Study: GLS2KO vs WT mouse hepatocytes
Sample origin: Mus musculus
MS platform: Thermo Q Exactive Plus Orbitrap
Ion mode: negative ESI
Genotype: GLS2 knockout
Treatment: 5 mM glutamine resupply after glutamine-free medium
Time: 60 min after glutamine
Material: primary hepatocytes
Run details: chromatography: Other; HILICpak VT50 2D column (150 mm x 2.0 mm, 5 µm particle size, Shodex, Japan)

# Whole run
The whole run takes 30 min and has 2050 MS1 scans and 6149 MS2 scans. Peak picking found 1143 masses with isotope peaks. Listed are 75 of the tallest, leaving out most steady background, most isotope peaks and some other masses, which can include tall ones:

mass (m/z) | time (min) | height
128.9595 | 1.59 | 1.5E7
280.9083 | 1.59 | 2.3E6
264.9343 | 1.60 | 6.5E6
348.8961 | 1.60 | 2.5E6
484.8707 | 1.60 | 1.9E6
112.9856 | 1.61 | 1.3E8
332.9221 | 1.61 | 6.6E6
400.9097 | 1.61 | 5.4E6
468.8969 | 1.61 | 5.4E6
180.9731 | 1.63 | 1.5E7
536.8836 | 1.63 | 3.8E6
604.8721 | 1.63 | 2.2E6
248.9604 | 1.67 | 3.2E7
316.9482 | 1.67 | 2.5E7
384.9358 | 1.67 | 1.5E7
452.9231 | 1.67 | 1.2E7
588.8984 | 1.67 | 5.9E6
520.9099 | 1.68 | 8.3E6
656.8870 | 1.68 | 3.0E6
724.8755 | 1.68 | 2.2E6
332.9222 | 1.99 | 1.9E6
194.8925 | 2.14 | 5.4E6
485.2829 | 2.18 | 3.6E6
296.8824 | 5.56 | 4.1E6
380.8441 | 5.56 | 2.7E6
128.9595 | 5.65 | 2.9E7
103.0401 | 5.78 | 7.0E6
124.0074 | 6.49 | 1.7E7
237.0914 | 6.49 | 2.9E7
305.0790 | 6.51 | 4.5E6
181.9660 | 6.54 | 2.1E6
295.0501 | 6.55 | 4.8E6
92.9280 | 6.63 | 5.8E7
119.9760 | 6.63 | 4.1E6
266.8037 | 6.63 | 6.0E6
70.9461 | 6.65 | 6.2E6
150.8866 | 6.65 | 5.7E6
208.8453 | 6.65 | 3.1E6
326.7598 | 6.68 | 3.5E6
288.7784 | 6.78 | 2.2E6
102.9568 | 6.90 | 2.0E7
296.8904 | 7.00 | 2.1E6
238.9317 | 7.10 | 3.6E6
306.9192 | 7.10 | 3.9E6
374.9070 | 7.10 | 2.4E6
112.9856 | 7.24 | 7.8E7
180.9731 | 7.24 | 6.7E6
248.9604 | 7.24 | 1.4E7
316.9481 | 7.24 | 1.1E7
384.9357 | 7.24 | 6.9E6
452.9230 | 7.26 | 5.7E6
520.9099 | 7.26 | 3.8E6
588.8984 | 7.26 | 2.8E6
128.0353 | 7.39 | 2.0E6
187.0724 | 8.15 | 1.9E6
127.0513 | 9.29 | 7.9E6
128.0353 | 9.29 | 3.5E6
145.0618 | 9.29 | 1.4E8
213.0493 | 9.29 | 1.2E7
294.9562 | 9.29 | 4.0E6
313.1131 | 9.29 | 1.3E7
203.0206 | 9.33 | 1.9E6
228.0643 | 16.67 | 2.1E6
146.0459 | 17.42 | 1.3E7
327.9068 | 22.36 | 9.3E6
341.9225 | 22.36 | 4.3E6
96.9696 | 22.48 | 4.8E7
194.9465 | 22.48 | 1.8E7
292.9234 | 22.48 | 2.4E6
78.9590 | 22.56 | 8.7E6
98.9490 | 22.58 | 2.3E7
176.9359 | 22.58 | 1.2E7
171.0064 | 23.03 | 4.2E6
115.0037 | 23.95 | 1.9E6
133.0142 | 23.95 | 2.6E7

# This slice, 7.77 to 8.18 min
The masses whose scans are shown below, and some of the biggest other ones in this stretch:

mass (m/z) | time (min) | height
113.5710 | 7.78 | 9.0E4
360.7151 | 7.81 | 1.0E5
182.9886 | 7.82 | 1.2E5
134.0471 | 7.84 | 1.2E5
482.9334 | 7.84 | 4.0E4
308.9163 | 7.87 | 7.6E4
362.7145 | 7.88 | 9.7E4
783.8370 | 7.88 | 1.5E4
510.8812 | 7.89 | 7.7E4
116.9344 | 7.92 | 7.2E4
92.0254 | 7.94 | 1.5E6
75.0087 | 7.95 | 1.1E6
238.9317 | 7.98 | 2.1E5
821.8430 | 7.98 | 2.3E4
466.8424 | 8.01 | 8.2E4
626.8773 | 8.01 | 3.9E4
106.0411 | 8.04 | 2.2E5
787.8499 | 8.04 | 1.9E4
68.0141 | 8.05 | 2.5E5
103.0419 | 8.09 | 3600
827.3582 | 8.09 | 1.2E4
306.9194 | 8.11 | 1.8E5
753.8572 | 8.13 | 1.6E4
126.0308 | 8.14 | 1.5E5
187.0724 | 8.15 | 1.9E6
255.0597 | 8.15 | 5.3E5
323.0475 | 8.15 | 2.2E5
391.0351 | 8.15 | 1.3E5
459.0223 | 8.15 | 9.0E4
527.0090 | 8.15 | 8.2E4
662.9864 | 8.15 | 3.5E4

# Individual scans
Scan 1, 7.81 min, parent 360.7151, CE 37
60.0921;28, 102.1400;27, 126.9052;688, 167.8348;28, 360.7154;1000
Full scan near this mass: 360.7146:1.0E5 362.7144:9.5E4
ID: Likely inorganic or metal-containing ion. Estimated probability 0.65.

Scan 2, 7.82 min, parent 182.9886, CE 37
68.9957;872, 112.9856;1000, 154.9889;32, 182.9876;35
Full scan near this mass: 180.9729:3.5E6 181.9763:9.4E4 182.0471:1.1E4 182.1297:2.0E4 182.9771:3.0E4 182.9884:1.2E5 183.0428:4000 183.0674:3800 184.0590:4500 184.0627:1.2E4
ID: Composition C3HF6O2-; not identified further. Estimated probability 0.98.
Peak formulas, by exact mass:
182.9876: C3HF6O2- precursor
112.9856: C2F3O2-
68.9957: CF3-

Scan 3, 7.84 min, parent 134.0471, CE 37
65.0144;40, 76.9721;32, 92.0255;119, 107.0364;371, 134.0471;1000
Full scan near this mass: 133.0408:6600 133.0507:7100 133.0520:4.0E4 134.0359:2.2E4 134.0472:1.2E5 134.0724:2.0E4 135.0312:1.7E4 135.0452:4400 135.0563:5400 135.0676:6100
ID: Composition C5H4N5-; not identified further. Estimated probability 1.00.
Peak formulas, by exact mass:
134.0471: C5H4N5- precursor
107.0364: C4H3N4-
92.0255: C4H2N3-
65.0144: C3HN2-

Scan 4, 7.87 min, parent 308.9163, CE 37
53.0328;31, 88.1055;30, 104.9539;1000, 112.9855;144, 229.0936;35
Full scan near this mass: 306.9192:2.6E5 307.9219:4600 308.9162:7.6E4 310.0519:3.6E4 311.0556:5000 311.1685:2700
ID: Likely inorganic or metal-containing ion. Estimated probability 0.65.

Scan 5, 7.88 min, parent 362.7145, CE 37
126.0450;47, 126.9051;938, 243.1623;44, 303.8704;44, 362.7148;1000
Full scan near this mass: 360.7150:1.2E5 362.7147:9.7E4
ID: Likely inorganic or metal-containing ion. Estimated probability 0.65.

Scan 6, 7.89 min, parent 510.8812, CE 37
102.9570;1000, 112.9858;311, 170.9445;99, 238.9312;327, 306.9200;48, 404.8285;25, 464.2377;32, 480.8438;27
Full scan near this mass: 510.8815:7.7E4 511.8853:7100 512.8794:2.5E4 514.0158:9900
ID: Likely inorganic or metal-containing ion. Estimated probability 0.80.

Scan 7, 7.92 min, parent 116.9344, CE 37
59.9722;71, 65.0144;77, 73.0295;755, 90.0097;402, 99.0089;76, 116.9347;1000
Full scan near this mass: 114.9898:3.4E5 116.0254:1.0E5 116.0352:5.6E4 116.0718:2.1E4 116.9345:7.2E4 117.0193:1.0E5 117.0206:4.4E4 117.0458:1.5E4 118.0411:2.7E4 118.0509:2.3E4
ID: Unknown. The spectrum may be mixed.

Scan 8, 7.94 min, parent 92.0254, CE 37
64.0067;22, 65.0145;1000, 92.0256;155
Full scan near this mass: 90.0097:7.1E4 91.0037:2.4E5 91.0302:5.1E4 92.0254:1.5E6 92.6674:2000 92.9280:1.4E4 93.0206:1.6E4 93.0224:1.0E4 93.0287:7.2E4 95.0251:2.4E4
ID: Ion C4H2N3-, likely [M-H]- of C4H3N3; structure open. Estimated probability 0.99.
Possible structures for C4H3N3 [M-H]- (probability):
2-(aminomethylidene)propanedinitrile, N#CC(C#N)=CN (0.29)
2-aminobut-2-enedinitrile, N#CC=C(N)C#N (0.05)
1H-pyrazole-4-carbonitrile, N#Cc1cn[nH]c1 (0.04)
something else (0.62)
Peak formulas, by exact mass:
92.0256: C4H2N3- precursor
65.0145: C3HN2-

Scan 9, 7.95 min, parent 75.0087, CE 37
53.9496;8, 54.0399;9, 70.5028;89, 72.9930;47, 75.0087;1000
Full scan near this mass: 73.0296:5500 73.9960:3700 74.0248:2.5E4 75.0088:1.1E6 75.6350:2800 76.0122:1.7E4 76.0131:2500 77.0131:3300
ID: Composition C2H3O3-; not identified further.

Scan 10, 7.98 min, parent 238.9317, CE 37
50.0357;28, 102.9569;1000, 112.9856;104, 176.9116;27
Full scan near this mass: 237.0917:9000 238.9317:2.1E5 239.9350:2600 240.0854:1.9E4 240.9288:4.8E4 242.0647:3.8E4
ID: Likely inorganic or metal-containing ion. Estimated probability 0.65.

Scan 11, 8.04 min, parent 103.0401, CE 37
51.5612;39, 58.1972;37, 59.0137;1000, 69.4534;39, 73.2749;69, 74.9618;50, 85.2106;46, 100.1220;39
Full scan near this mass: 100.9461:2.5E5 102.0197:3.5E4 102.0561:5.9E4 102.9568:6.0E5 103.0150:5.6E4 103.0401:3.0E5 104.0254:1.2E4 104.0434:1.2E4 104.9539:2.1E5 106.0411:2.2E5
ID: Composition C4H7O3-; not identified further. Estimated probability 1.00. The spectrum may be mixed.
Peak formulas, by exact mass:
59.0137: C2H3O2-

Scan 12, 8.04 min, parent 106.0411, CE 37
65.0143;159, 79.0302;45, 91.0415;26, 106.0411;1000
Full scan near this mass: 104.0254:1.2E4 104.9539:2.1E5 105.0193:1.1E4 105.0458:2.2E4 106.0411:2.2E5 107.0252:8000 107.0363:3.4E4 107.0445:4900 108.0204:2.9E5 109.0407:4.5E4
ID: Ion C5H4N3-, likely [M-H]- of C5H5N3; structure open. Estimated probability 0.95.
Possible structures for C5H5N3 [M-H]- (probability):
5H-imidazo[1,2-b]pyrazole, c1cn2[nH]ccc2n1 (0.07)
5-methyl-1H-pyrazole-3-carbonitrile, Cc1cc(C#N)n[nH]1 (0.04)
2-(methyliminomethyl)propanedinitrile, CN=CC(C#N)C#N (0.03)
something else (0.86)
Peak formulas, by exact mass:
106.0411: C5H4N3- precursor
79.0302: C4H3N2-
65.0143: C3HN2-

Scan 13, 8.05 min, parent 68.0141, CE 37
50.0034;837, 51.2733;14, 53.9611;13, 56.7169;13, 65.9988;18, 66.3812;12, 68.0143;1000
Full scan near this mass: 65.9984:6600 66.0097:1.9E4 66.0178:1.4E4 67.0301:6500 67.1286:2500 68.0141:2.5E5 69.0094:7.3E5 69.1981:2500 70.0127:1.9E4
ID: Best ion formula, uncertain: C3H2NO-. This ion alone may not settle the call. Estimated probability 0.68.
Peak formulas, by exact mass:
68.0143: C3H2NO- precursor
50.0034: C3N-

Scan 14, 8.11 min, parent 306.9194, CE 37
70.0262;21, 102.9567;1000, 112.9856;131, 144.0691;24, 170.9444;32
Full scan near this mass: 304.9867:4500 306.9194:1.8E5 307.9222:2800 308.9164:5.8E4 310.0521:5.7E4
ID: Likely inorganic or metal-containing ion. Estimated probability 0.80.

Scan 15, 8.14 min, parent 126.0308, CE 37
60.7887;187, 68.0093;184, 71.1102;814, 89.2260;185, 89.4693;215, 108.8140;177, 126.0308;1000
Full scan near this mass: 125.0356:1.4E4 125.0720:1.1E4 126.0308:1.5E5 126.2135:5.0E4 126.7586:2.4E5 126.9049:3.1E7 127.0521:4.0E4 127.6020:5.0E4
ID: Best ion formula, uncertain: C4H4N3O2-. This ion alone may not settle the call. Some main peaks are unassigned, so the spectrum may be mixed.

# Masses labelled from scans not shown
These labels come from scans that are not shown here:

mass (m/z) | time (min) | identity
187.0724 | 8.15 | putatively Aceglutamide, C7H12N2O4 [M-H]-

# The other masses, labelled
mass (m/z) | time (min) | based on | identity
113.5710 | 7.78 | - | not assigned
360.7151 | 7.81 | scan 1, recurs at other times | probably an inorganic or metal-containing ion (perhaps background, or a peak's tail)
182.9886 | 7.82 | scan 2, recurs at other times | C3HF6O2- (perhaps background, or a peak's tail)
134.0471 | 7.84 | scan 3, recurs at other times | C5H4N5- (perhaps background, or a peak's tail)
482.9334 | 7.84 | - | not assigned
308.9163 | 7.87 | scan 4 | probably an inorganic or metal-containing ion
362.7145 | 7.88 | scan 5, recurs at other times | probably an inorganic or metal-containing ion (perhaps background, or a peak's tail)
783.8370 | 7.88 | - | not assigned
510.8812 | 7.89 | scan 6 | probably an inorganic or metal-containing ion
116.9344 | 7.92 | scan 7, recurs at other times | not assigned (perhaps background, or a peak's tail)
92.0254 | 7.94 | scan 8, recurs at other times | probably C4H3N3 [M-H]- (perhaps background, or a peak's tail)
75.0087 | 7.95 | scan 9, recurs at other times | probably C2H3O3- (perhaps background, or a peak's tail)
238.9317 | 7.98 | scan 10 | probably an inorganic or metal-containing ion
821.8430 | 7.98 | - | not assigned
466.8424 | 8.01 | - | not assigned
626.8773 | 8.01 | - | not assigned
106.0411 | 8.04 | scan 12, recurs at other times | probably C5H5N3 [M-H]- (perhaps background, or a peak's tail)
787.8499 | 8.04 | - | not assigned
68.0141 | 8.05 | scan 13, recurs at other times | tentatively C3H2NO- (perhaps background, or a peak's tail)
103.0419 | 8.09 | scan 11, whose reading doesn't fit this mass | not assigned
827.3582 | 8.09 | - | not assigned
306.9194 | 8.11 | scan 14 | probably an inorganic or metal-containing ion
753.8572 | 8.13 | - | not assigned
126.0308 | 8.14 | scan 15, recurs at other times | tentatively C4H4N3O2- (the spectrum may be mixed) (perhaps background, or a peak's tail)
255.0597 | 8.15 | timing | probably [M-H+HCOONa]- of the molecule that gives 187.0724 (putatively Aceglutamide)
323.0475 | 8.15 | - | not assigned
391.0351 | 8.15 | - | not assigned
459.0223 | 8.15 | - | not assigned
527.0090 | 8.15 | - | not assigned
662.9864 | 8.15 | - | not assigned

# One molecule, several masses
- At 8.15 min, 2 masses probably come from one molecule, putatively Aceglutamide (C7H12N2O4): 187.0724 [M-H]- and 255.0597 [M-H+HCOONa]-.